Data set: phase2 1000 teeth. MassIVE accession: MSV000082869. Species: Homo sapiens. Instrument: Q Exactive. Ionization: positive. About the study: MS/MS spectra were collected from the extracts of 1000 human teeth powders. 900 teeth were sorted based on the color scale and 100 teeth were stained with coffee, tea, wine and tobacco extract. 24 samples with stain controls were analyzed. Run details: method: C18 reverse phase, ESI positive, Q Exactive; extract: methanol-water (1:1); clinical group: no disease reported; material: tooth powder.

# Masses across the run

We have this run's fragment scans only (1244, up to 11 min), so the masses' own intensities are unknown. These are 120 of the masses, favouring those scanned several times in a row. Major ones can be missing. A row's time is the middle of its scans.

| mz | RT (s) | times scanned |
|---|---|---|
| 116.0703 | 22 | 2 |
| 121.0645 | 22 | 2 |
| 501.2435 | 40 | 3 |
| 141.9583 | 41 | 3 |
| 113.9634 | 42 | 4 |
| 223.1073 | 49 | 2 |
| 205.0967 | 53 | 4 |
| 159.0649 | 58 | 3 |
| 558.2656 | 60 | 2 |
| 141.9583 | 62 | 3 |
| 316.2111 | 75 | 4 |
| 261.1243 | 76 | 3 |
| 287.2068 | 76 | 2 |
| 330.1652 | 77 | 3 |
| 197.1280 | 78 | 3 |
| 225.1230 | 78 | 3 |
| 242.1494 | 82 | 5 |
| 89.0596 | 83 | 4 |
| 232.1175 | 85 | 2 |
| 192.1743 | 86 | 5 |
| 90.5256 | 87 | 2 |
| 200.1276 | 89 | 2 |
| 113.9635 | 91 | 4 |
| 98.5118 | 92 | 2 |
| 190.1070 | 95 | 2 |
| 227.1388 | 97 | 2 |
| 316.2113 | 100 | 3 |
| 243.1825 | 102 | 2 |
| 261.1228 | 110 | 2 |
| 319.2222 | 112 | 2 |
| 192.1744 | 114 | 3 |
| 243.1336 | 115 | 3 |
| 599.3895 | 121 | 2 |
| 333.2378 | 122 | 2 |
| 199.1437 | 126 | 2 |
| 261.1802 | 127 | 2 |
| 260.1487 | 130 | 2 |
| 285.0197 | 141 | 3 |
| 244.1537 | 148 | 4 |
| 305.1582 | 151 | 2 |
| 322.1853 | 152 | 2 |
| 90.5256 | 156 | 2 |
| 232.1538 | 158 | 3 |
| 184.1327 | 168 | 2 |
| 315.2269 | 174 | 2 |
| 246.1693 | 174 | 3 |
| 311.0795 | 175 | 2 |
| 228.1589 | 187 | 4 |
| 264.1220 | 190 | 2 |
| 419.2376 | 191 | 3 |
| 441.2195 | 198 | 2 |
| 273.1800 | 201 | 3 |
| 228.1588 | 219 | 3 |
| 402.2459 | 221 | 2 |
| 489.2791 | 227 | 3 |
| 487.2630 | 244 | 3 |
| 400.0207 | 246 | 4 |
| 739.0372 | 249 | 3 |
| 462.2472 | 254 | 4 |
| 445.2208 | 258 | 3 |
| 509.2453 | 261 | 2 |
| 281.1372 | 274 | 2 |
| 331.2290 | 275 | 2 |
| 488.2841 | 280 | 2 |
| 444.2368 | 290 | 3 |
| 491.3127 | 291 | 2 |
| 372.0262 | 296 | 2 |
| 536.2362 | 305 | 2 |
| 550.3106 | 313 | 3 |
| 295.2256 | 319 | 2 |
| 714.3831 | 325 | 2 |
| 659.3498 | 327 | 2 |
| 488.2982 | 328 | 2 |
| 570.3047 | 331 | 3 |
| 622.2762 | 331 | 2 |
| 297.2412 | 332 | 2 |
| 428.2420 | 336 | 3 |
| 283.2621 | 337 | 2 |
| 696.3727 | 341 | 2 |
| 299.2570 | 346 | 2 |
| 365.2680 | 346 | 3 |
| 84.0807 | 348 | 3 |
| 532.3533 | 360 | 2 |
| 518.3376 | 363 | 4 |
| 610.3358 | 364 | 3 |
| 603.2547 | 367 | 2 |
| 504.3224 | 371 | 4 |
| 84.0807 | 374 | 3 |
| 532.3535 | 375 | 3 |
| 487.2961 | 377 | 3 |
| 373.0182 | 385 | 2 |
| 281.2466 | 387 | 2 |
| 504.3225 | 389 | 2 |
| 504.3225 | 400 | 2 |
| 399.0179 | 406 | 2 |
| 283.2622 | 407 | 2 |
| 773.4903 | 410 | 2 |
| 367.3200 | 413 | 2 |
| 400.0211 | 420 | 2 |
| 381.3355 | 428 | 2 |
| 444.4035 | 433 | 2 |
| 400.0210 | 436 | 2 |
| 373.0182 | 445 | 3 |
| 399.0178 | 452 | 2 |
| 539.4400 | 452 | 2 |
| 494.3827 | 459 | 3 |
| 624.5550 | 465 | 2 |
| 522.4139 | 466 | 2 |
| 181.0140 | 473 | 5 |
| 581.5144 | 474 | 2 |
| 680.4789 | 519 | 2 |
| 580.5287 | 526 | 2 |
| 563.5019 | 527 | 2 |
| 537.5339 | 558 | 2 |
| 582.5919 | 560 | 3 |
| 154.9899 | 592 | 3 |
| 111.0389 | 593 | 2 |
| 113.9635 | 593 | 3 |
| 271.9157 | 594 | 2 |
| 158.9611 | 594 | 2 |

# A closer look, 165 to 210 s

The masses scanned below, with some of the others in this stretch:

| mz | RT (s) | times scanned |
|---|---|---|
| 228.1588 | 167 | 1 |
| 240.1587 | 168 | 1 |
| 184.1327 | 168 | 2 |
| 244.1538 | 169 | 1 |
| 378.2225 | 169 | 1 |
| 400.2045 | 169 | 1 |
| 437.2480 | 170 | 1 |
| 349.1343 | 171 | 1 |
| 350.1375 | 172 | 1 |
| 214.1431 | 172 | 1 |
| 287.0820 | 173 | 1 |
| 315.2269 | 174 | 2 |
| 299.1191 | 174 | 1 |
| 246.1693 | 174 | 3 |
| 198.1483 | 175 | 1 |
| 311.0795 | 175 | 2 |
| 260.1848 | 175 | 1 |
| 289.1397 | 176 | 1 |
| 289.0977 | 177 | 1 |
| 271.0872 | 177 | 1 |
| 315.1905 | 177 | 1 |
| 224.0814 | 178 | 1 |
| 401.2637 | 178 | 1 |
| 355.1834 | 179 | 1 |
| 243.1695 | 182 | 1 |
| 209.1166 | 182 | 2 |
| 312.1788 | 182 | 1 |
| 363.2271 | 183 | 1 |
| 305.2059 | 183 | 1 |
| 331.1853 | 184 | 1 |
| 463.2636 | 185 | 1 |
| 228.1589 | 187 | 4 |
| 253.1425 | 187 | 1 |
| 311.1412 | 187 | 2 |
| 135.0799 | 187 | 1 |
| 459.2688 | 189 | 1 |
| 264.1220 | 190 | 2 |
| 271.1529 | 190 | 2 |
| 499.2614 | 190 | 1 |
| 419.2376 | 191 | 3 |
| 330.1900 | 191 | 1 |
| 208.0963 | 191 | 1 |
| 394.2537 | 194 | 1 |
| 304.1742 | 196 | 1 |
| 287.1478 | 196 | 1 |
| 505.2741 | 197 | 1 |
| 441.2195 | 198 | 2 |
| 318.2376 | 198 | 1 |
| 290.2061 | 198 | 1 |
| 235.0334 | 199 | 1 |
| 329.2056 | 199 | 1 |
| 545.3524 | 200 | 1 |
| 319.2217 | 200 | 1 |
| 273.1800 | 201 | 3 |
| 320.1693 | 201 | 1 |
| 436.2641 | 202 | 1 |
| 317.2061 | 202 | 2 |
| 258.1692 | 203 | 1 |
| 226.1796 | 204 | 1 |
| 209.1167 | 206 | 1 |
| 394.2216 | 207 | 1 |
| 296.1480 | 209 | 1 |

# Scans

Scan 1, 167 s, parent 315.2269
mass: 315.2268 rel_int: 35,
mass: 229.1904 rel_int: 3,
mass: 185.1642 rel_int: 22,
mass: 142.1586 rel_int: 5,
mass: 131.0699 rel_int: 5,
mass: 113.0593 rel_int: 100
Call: Ion C16H31N2O4+, likely [M+H]+ of C16H30N2O4; structure open.
Peak assignments:
m/z 113.0593 C6H9O2+
m/z 131.0699 C6H11O3+
m/z 142.1586 C9H20N+
m/z 185.1642 C10H21N2O+
m/z 315.2268 C16H31N2O4+ precursor

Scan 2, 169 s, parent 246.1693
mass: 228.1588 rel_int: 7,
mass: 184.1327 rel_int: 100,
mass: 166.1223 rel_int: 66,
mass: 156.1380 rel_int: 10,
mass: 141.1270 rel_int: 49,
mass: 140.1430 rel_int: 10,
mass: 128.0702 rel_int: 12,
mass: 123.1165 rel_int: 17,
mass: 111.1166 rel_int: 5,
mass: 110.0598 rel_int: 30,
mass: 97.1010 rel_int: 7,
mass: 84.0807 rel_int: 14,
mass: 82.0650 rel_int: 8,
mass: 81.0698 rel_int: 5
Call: The ion is C12H24NO4+.
Peak assignments:
m/z 81.0698 C6H9+
m/z 82.0650 C5H8N+
m/z 84.0807 C5H10N+
m/z 97.1010 C7H13+
m/z 110.0598 C6H8NO+
m/z 111.1166 C8H15+
m/z 123.1165 C9H15+
m/z 128.0702 C6H10NO2+
m/z 140.1430 C9H18N+
m/z 141.1270 C9H17O+
m/z 156.1380 C9H18NO+ loss of C3H6O3
m/z 166.1223 C10H16NO+
m/z 184.1327 C10H18NO2+ loss of C2H6O2
m/z 228.1588 C12H22NO3+ loss of H2O

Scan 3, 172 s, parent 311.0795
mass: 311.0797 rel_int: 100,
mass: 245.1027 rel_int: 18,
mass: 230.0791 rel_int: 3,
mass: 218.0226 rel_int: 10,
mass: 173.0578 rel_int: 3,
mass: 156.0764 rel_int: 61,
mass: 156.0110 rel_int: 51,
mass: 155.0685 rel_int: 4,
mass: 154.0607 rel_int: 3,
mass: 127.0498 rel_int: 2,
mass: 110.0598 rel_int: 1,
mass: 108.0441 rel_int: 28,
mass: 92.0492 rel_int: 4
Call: Neutral formula C12H14N4O4S ([M+H]+); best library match Sulfadimethoxine, SMILES COc1cc(NS(=O)(=O)c2ccc(N)cc2)nc(OC)n1.
Peak assignments:
m/z 92.0492 C6H6N+
m/z 108.0441 C6H6NO+
m/z 110.0598 C6H8NO+
m/z 127.0498 C5H7N2O2+
m/z 154.0607 C6H8N3O2+
m/z 156.0110 C6H6NO2S+
m/z 156.0764 C6H10N3O2+
m/z 218.0226 C6H8N3O4S+ loss of C6H7N
m/z 245.1027 C12H13N4O2+ loss of H2O2S
m/z 311.0797 C12H15N4O4S+ precursor

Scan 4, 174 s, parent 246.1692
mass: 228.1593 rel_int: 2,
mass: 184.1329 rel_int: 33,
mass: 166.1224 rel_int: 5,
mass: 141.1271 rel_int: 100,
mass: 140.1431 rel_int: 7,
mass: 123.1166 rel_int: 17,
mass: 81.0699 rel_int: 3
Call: The ion is C12H24NO4+.
Peak assignments:
m/z 123.1166 C9H15+
m/z 140.1431 C9H18N+
m/z 141.1271 C9H17O+
m/z 166.1224 C10H16NO+
m/z 184.1329 C10H18NO2+ loss of C2H6O2

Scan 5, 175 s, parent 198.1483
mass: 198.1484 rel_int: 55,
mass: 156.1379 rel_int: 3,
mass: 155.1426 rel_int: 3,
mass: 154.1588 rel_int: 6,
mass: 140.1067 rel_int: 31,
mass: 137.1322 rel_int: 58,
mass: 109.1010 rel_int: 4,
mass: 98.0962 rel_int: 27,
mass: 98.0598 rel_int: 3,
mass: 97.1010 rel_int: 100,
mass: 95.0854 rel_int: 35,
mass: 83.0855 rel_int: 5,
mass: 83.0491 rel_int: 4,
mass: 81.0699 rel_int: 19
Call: The ion is C11H20NO2+.
Peak assignments:
m/z 81.0699 C6H9+
m/z 83.0491 C5H7O+
m/z 83.0855 C6H11+
m/z 95.0854 C7H11+
m/z 97.1010 C7H13+
m/z 98.0962 C6H12N+
m/z 109.1010 C8H13+ loss of C3H7NO2
m/z 137.1322 C10H17+ loss of CH3NO2
m/z 140.1067 C8H14NO+ loss of C3H6O
m/z 154.1588 C10H20N+ loss of CO2
m/z 198.1484 C11H20NO2+ precursor

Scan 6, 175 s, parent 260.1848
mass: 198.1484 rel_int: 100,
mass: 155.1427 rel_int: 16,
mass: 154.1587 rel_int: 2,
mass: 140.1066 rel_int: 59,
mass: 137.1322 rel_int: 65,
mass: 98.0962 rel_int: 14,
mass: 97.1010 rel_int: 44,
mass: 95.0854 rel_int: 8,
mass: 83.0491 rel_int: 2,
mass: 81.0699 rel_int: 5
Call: The ion is C13H26NO4+.
Peak assignments:
m/z 81.0699 C6H9+
m/z 95.0854 C7H11+
m/z 97.1010 C7H13+
m/z 98.0962 C6H12N+
m/z 137.1322 C10H17+
m/z 140.1066 C8H14NO+
m/z 155.1427 C10H19O+
m/z 198.1484 C11H20NO2+ loss of C2H6O2

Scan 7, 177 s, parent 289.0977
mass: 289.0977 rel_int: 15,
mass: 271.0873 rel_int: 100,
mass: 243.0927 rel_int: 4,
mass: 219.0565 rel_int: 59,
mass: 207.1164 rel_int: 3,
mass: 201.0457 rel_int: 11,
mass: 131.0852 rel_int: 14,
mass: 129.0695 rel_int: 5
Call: Ion C16H18O3P+, likely [M+H]+ of C16H17O3P; structure open.
Peak assignments:
m/z 129.0695 C10H9+
m/z 131.0852 C10H11+
m/z 289.0977 C16H18O3P+ precursor
Ranked candidates for C16H17O3P [M+H]+:
17% 3-diphenylphosphoryl-2-methylpropanoic acid, CC(CP(=O)(c1ccccc1)c1ccccc1)C(=O)O
12% 2-diphenylphosphorylbutanoic acid, CCC(C(=O)O)P(=O)(c1ccccc1)c1ccccc1
8% 2-diphenylphosphoryl-1-[(2S)-oxiran-2-yl]ethanol, O=P(CC(O)C1CO1)(c1ccccc1)c1ccccc1
7% 4-diphenylphosphorylbut-3-ene-1,2-diol, O=P(C=CC(O)CO)(c1ccccc1)c1ccccc1
56% other

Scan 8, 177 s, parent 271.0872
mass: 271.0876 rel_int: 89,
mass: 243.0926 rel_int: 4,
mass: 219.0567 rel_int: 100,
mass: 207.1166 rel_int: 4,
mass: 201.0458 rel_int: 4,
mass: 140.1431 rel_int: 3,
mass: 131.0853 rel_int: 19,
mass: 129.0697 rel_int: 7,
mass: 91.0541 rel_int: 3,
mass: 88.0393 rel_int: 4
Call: Comes out with scan 7, and together they fit one molecule, C16H17O3P, as [M+H]+ there and [M+H-H2O]+ here. So this ion is probably C16H16O2P+.
Peak assignments:
m/z 219.0567 C12H12O2P+ loss of C4H4
m/z 271.0876 C16H16O2P+ precursor

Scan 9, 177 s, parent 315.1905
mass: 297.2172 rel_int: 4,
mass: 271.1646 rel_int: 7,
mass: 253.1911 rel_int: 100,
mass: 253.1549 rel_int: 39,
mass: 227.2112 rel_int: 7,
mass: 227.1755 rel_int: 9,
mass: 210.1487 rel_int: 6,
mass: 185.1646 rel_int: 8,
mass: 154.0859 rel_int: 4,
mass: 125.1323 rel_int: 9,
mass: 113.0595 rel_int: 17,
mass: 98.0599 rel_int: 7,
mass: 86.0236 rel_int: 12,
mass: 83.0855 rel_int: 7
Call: Ion C15H27N2O5+, likely [M+H]+ of C15H26N2O5; structure open. This scan alone may not settle the call.
Peak assignments:
m/z 83.0855 C6H11+
m/z 86.0236 C3H4NO2+
m/z 98.0599 C5H8NO+
m/z 113.0595 C6H9O2+
m/z 125.1323 C9H17+
m/z 185.1646 C10H21N2O+
m/z 210.1487 C12H20NO2+
m/z 227.1755 C12H23N2O2+ loss of C3H4O3
m/z 227.2112 C13H27N2O+ loss of C2O4
m/z 253.1549 C13H21N2O3+ loss of C2H6O2
m/z 253.1911 C14H25N2O2+ loss of CH2O3
m/z 271.1646 C13H23N2O4+ loss of C2H4O

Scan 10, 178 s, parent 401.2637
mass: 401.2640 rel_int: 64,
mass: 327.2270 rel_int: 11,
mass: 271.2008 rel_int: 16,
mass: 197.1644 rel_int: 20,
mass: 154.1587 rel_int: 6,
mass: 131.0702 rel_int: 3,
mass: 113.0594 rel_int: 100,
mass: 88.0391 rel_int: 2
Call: Ion C20H37N2O6+, likely [M+H]+ of C20H36N2O6; structure open.
Peak assignments:
m/z 113.0594 C6H9O2+
m/z 154.1587 C10H20N+
m/z 197.1644 C11H21N2O+
m/z 271.2008 C14H27N2O3+
m/z 327.2270 C17H31N2O4+ loss of C3H6O2
m/z 401.2640 C20H37N2O6+ precursor

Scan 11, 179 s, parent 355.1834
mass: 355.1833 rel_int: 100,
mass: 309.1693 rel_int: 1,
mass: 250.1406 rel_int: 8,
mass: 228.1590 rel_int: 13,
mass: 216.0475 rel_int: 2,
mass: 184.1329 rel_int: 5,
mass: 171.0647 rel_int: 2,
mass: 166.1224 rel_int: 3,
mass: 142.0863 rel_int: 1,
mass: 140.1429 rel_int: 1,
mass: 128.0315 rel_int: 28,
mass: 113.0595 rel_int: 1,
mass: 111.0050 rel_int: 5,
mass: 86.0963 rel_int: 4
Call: Low-mass fragments fit 166.1224 C10H16NO+, 86.0963 C5H12N+.

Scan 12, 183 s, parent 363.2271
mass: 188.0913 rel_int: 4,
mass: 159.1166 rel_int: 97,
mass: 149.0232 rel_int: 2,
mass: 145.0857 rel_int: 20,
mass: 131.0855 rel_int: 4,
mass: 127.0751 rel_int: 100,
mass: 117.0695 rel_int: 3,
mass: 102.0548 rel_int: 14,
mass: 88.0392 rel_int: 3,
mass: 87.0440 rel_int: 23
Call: Ion C20H31N2O4+, likely [M+H]+ of C20H30N2O4; structure open.
Peak assignments:
m/z 87.0440 C4H7O2+
m/z 102.0548 C4H8NO2+
m/z 127.0751 C7H11O2+
m/z 145.0857 C7H13O3+
m/z 159.1166 C12H15+
Ranked candidates for C20H27NO4 [M+NH4]+:
13% C=C(C)C(=O)OCC(C)N(C(=O)O)C(C)(C)c1ccc(C(=C)C)cc1
6% C=C(C)C(=O)OCC(C)N(C(=O)O)C(C)(C)c1cccc(C(=C)C)c1
81% other

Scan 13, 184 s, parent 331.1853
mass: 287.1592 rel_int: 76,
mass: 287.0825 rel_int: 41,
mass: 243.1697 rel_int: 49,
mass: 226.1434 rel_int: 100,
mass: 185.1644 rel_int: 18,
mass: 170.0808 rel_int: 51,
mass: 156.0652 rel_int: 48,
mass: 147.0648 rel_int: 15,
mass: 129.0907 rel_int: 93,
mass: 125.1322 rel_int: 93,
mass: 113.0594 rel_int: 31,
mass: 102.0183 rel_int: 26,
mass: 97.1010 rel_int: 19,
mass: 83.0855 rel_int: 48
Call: Ion C15H27N2O6+, likely [M+H]+ of C15H26N2O6; structure open.
Peak assignments:
m/z 83.0855 C6H11+
m/z 97.1010 C7H13+
m/z 102.0183 C3H4NO3+
m/z 113.0594 C6H9O2+
m/z 125.1322 C9H17+
m/z 129.0907 C7H13O2+
m/z 147.0648 C6H11O4+
m/z 156.0652 C7H10NO3+
m/z 170.0808 C8H12NO3+
m/z 185.1644 C10H21N2O+
m/z 226.1434 C12H20NO3+
m/z 243.1697 C12H23N2O3+ loss of C3H4O3
m/z 287.1592 C13H23N2O5+ loss of C2H4O

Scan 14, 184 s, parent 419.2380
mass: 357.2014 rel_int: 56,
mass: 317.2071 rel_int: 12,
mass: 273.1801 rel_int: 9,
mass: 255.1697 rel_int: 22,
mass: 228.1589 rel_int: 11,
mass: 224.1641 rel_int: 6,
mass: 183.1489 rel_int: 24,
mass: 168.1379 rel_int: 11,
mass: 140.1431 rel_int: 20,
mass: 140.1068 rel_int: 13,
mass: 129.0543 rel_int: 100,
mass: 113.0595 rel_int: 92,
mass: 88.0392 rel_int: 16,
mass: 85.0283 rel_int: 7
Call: Ion C19H35N2O8+, likely [M+H]+ of C19H34N2O8; structure open.
Peak assignments:
m/z 85.0283 C4H5O2+
m/z 88.0392 C3H6NO2+
m/z 113.0595 C6H9O2+
m/z 129.0543 C6H9O3+
m/z 140.1068 C8H14NO+
m/z 140.1431 C9H18N+
m/z 168.1379 C10H18NO+
m/z 183.1489 C10H19N2O+
m/z 224.1641 C13H22NO2+
m/z 228.1589 C12H22NO3+
m/z 255.1697 C13H23N2O3+
m/z 273.1801 C13H25N2O4+
m/z 317.2071 C15H29N2O5+
m/z 357.2014 C17H29N2O6+ loss of C2H6O2

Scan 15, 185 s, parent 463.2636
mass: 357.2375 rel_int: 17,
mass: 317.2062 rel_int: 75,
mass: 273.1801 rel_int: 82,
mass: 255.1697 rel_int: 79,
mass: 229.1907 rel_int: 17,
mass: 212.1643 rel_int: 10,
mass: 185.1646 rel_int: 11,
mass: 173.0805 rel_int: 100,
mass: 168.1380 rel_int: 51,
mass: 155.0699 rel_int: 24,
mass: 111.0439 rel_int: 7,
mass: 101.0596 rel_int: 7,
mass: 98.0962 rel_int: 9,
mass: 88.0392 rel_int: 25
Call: Ion C21H39N2O9+, likely [M+H]+ of C21H38N2O9; structure open.
Peak assignments:
m/z 88.0392 C3H6NO2+
m/z 98.0962 C6H12N+
m/z 101.0596 C5H9O2+
m/z 111.0439 C6H7O2+
m/z 155.0699 C8H11O3+
m/z 168.1380 C10H18NO+
m/z 173.0805 C8H13O4+
m/z 185.1646 C10H21N2O+
m/z 212.1643 C12H22NO2+
m/z 229.1907 C12H25N2O2+
m/z 255.1697 C13H23N2O3+
m/z 273.1801 C13H25N2O4+
m/z 317.2062 C15H29N2O5+
m/z 357.2375 C18H33N2O5+

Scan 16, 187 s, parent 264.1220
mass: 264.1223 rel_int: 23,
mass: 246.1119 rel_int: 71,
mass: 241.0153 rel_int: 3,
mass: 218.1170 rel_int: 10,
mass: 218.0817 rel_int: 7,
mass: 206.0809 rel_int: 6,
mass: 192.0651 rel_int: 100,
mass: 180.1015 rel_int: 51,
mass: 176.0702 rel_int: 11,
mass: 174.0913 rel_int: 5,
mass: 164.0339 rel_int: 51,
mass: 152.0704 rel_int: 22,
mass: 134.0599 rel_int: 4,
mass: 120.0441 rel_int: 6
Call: Ion C14H18NO4+, likely [M+H]+ of C14H17NO4; structure open.
Peak assignments:
m/z 120.0441 C7H6NO+
m/z 134.0599 C8H8NO+
m/z 152.0704 C8H10NO2+
m/z 164.0339 C8H6NO3+
m/z 174.0913 C11H12NO+ loss of C3H6O3
m/z 176.0702 C10H10NO2+ loss of C4H8O2
m/z 180.1015 C10H14NO2+ loss of C4H4O2
m/z 192.0651 C10H10NO3+ loss of C4H8O
m/z 206.0809 C11H12NO3+ loss of C3H6O
m/z 218.0817 C12H12NO3+ loss of C2H6O
m/z 218.1170 C13H16NO2+ loss of CH2O2
m/z 246.1119 C14H16NO3+ loss of H2O
m/z 264.1223 C14H18NO4+ precursor

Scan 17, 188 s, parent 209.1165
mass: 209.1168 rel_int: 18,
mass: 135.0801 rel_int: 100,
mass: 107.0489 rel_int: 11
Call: The ion is C12H17O3+.
Peak assignments:
m/z 107.0489 C7H7O+
m/z 135.0801 C9H11O+ loss of C3H6O2
m/z 209.1168 C12H17O3+ precursor

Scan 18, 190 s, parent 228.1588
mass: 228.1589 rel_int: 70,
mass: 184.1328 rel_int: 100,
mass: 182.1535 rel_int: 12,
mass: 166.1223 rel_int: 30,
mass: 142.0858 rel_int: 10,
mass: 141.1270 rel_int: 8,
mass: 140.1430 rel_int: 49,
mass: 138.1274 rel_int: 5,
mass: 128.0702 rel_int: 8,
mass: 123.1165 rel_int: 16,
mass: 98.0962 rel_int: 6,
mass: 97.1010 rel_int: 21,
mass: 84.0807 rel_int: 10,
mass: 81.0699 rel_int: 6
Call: The ion is C12H22NO3+.
Peak assignments:
m/z 81.0699 C6H9+
m/z 84.0807 C5H10N+
m/z 97.1010 C7H13+
m/z 98.0962 C6H12N+
m/z 123.1165 C9H15+
m/z 128.0702 C6H10NO2+
m/z 138.1274 C9H16N+ loss of C3H6O3
m/z 140.1430 C9H18N+ loss of C3H4O3
m/z 141.1270 C9H17O+ loss of C3H5NO2
m/z 142.0858 C7H12NO2+ loss of C5H10O
m/z 166.1223 C10H16NO+ loss of C2H6O2
m/z 182.1535 C11H20NO+ loss of CH2O2
m/z 184.1328 C10H18NO2+ loss of C2H4O
m/z 228.1589 C12H22NO3+ precursor

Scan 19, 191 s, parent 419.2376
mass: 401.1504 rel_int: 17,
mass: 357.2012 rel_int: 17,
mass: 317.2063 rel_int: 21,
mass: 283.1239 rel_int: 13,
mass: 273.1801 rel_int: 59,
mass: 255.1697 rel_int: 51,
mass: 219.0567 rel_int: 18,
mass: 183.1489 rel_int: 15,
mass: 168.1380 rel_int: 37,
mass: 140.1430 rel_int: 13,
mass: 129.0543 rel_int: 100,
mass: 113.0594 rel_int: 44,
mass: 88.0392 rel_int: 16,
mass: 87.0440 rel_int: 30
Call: Ion C19H35N2O8+, likely [M+H]+ of C19H34N2O8; structure open.
Peak assignments:
m/z 87.0440 C4H7O2+
m/z 88.0392 C3H6NO2+
m/z 113.0594 C6H9O2+
m/z 129.0543 C6H9O3+
m/z 140.1430 C9H18N+
m/z 168.1380 C10H18NO+
m/z 183.1489 C10H19N2O+
m/z 255.1697 C13H23N2O3+
m/z 273.1801 C13H25N2O4+
m/z 317.2063 C15H29N2O5+
m/z 357.2012 C17H29N2O6+ loss of C2H6O2

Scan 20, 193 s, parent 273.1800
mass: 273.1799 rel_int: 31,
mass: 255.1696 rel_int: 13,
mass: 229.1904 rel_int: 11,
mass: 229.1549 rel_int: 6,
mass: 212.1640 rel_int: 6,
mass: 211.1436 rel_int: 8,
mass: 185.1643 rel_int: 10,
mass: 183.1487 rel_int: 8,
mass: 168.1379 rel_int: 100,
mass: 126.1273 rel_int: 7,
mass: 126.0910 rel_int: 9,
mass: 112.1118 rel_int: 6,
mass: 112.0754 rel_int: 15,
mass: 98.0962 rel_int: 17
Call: The ion is C13H25N2O4+.
Peak assignments:
m/z 98.0962 C6H12N+
m/z 112.0754 C6H10NO+
m/z 112.1118 C7H14N+
m/z 126.0910 C7H12NO+
m/z 126.1273 C8H16N+
m/z 168.1379 C10H18NO+
m/z 183.1487 C10H19N2O+ loss of C3H6O3
m/z 185.1643 C10H21N2O+ loss of C3H4O3
m/z 211.1436 C11H19N2O2+ loss of C2H6O2
m/z 212.1640 C12H22NO2+ loss of CH3NO2
m/z 229.1549 C11H21N2O3+ loss of C2H4O
m/z 229.1904 C12H25N2O2+ loss of CO2
m/z 255.1696 C13H23N2O3+ loss of H2O
m/z 273.1799 C13H25N2O4+ precursor

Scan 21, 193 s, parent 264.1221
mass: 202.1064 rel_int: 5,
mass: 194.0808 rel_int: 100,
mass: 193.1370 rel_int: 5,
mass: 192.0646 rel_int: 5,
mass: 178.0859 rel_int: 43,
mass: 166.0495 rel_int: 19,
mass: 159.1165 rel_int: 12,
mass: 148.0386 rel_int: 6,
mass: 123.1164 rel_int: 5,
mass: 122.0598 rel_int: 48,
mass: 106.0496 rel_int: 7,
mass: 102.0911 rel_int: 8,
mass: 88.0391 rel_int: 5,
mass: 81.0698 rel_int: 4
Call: The ion is C14H18NO4+.
Peak assignments:
m/z 81.0698 C6H9+
m/z 88.0391 C3H6NO2+
m/z 102.0911 C5H12NO+
m/z 106.0496 C3H8NO3+
m/z 122.0598 C7H8NO+
m/z 123.1164 C9H15+
m/z 148.0386 C8H6NO2+
m/z 159.1165 C12H15+
m/z 166.0495 C8H8NO3+ loss of C6H10O
m/z 178.0859 C10H12NO2+ loss of C4H6O2
m/z 192.0646 C10H10NO3+ loss of C4H8O
m/z 194.0808 C10H12NO3+ loss of C4H6O

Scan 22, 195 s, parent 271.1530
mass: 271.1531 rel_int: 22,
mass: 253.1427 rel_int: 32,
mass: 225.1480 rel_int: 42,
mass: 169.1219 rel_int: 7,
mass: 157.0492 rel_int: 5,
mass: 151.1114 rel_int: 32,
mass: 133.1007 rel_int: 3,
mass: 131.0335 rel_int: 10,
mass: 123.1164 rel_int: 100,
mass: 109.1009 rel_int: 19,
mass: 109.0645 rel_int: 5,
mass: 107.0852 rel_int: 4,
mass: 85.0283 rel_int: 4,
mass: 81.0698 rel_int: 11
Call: The ion is C14H23O5+.
Peak assignments:
m/z 81.0698 C6H9+
m/z 107.0852 C8H11+
m/z 109.0645 C7H9O+
m/z 109.1009 C8H13+
m/z 123.1164 C9H15+
m/z 131.0335 C5H7O4+
m/z 151.1114 C10H15O+
m/z 157.0492 C7H9O4+
m/z 169.1219 C10H17O2+
m/z 225.1480 C13H21O3+ loss of CH2O2
m/z 253.1427 C14H21O4+ loss of H2O
m/z 271.1531 C14H23O5+ precursor

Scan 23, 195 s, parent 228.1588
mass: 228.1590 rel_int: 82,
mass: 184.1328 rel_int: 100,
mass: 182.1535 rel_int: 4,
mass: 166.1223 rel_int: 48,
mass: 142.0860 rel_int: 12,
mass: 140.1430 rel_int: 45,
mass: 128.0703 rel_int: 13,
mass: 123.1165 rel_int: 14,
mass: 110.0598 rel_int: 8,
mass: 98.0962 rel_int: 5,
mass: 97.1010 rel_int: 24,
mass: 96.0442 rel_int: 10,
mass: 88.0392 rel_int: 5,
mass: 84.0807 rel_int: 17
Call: The ion is C12H22NO3+.
Peak assignments:
m/z 84.0807 C5H10N+
m/z 88.0392 C3H6NO2+
m/z 96.0442 C5H6NO+
m/z 97.1010 C7H13+
m/z 98.0962 C6H12N+
m/z 110.0598 C6H8NO+
m/z 123.1165 C9H15+
m/z 128.0703 C6H10NO2+
m/z 140.1430 C9H18N+ loss of C3H4O3
m/z 142.0860 C7H12NO2+ loss of C5H10O
m/z 166.1223 C10H16NO+ loss of C2H6O2
m/z 182.1535 C11H20NO+ loss of CH2O2
m/z 184.1328 C10H18NO2+ loss of C2H4O
m/z 228.1590 C12H22NO3+ precursor

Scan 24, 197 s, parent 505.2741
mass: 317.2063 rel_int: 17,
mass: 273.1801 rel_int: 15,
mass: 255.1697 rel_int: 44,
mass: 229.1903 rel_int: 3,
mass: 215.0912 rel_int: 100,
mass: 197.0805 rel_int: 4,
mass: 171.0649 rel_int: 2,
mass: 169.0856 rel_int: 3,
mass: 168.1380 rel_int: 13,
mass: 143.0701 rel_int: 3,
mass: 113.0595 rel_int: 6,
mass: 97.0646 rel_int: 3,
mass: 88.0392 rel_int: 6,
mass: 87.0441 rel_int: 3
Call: Candidate ion formulas, none certain: C23H41N2O10+, score 0.85. Top candidate: [M+H]+ of C23H40N2O10. Under C23H41N2O10+: peaks explained: 317.2063 C15H29N2O5+, 273.1801 C13H25N2O4+, 255.1697 C13H23N2O3+, 215.0912 C10H15O5+, 168.1380 C10H18NO+, 113.0595 C6H9O2+, 88.0392 C3H6NO2+.

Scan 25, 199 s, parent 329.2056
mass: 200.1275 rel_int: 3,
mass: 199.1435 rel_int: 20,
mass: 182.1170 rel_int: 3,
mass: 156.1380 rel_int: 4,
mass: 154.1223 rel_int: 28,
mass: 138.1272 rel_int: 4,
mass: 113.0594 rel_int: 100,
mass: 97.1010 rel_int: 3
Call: Ion C16H29N2O5+, likely [M+H]+ of C16H28N2O5; structure open.
Peak assignments:
m/z 113.0594 C6H9O2+
m/z 154.1223 C9H16NO+
m/z 199.1435 C10H19N2O2+

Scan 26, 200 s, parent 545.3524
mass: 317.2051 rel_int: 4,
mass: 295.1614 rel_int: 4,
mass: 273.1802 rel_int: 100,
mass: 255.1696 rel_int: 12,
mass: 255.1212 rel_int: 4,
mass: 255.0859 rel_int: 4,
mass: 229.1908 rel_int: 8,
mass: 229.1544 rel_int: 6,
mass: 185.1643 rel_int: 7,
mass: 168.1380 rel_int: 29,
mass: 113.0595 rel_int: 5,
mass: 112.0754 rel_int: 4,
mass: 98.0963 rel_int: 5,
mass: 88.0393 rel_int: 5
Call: Ion formula probably C26H49N4O8+. Class: Carboxylic acids and derivatives.
Peak assignments:
m/z 88.0393 C3H6NO2+
m/z 98.0963 C6H12N+
m/z 113.0595 C6H9O2+
m/z 168.1380 C10H18NO+
m/z 185.1643 C10H21N2O+
m/z 229.1544 C11H21N2O3+
m/z 229.1908 C12H25N2O2+
m/z 255.1696 C13H23N2O3+
m/z 273.1802 C13H25N2O4+
m/z 295.1614 C10H23N4O6+
m/z 317.2051 C15H29N2O5+

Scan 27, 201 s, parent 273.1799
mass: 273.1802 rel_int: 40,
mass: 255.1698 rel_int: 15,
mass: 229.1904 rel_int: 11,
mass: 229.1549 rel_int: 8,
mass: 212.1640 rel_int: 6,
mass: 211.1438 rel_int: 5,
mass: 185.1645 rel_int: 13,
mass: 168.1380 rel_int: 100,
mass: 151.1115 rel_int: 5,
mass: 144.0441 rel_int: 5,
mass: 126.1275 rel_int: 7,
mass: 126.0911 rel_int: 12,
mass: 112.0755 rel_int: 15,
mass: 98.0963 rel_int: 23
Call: The ion is C13H25N2O4+.
Peak assignments:
m/z 98.0963 C6H12N+
m/z 112.0755 C6H10NO+
m/z 126.0911 C7H12NO+
m/z 126.1275 C8H16N+
m/z 144.0441 C9H6NO+
m/z 151.1115 C10H15O+
m/z 168.1380 C10H18NO+
m/z 185.1645 C10H21N2O+ loss of C3H4O3
m/z 211.1438 C11H19N2O2+ loss of C2H6O2
m/z 212.1640 C12H22NO2+ loss of CH3NO2
m/z 229.1549 C11H21N2O3+ loss of C2H4O
m/z 229.1904 C12H25N2O2+ loss of CO2
m/z 255.1698 C13H23N2O3+ loss of H2O
m/z 273.1802 C13H25N2O4+ precursor

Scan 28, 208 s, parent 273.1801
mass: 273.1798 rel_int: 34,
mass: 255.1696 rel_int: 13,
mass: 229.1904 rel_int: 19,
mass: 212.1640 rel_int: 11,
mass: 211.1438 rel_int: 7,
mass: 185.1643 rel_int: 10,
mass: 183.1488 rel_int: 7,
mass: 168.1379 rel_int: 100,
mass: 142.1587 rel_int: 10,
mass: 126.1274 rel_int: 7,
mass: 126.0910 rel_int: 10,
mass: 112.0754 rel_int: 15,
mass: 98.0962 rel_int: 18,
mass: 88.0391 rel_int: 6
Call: The ion is C13H25N2O4+.
Peak assignments:
m/z 88.0391 C3H6NO2+
m/z 98.0962 C6H12N+
m/z 112.0754 C6H10NO+
m/z 126.0910 C7H12NO+
m/z 126.1274 C8H16N+
m/z 142.1587 C9H20N+
m/z 168.1379 C10H18NO+
m/z 183.1488 C10H19N2O+ loss of C3H6O3
m/z 185.1643 C10H21N2O+ loss of C3H4O3
m/z 211.1438 C11H19N2O2+ loss of C2H6O2
m/z 212.1640 C12H22NO2+ loss of CH3NO2
m/z 229.1904 C12H25N2O2+ loss of CO2
m/z 255.1696 C13H23N2O3+ loss of H2O
m/z 273.1798 C13H25N2O4+ precursor

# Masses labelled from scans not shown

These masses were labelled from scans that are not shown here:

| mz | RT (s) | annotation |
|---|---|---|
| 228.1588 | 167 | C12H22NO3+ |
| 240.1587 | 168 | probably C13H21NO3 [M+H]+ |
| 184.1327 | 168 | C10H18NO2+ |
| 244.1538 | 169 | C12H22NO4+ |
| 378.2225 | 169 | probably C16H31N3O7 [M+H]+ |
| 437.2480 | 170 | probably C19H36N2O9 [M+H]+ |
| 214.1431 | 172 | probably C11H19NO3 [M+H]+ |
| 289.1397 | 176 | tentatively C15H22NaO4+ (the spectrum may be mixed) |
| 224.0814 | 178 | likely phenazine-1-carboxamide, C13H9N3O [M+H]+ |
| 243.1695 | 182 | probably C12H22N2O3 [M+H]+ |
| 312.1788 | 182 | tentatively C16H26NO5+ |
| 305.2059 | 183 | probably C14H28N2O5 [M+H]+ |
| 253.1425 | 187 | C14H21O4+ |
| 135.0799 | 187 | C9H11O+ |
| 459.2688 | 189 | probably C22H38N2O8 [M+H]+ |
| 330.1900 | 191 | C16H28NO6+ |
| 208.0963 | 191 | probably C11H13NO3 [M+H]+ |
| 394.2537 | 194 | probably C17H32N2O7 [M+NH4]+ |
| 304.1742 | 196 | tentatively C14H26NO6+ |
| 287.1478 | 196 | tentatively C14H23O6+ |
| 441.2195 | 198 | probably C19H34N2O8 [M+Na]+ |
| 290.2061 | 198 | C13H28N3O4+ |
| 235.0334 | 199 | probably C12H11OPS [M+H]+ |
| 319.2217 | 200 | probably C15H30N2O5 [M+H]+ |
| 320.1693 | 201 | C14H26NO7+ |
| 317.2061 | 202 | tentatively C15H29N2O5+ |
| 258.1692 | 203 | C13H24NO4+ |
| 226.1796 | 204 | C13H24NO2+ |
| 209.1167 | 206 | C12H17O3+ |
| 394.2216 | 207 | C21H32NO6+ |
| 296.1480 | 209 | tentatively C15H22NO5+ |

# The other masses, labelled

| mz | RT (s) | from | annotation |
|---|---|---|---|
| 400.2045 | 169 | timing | probably [M+Na]+ of the molecule that gives 378.2225 (C16H31N3O7) |
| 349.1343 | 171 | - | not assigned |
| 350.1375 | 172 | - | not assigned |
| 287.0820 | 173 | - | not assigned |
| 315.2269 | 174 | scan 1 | probably C16H30N2O4 [M+H]+ |
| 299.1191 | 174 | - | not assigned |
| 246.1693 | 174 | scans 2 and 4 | C12H24NO4+ |
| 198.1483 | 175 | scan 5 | C11H20NO2+ |
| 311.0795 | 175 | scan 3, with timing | putatively Sulfadimethoxine, C12H14N4O4S [M+H]+, often an added standard, though it may just be [M+Na]+ of the molecule that gives 289.0977 (C16H17O3P) |
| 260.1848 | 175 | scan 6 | C13H26NO4+ |
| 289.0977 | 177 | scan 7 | probably C16H17O3P [M+H]+ |
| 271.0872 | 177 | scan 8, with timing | probably [M+H-H2O]+ of the molecule that gives 289.0977 (C16H17O3P) |
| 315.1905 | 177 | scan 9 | probably C15H26N2O5 [M+H]+ |
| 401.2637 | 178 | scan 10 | probably C20H36N2O6 [M+H]+ |
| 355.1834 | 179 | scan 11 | not assigned |
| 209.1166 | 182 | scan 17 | C12H17O3+ |
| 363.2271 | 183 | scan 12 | probably C20H30N2O4 [M+H]+ |
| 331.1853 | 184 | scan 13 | probably C15H26N2O6 [M+H]+ |
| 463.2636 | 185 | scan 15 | probably C21H38N2O9 [M+H]+ |
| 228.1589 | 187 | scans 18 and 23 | C12H22NO3+ |
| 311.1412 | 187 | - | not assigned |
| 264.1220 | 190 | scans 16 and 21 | probably C14H17NO4 [M+H]+ |
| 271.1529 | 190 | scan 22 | C14H23O5+ |
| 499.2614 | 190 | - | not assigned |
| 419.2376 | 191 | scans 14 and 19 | probably C19H34N2O8 [M+H]+ |
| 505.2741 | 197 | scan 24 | not assigned |
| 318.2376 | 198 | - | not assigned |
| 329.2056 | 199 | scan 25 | probably C16H28N2O5 [M+H]+ |
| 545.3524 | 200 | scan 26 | tentatively C26H49N4O8+ |
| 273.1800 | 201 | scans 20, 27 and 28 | C13H25N2O4+ |
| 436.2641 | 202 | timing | probably [M+NH4]+ of the molecule that gives 441.2195 (C19H34N2O8) |

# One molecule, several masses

- At 169 s, 2 masses probably come from one molecule, C16H31N3O7: 378.2225 [M+H]+ and 400.2045 [M+Na]+.
- At 177 s, 2 masses probably come from one molecule, C16H17O3P: 289.0977 [M+H]+ and 271.0872 [M+H-H2O]+.
- At 198 s, 2 masses probably come from one molecule, C19H34N2O8: 441.2195 [M+Na]+ and 436.2641 [M+NH4]+.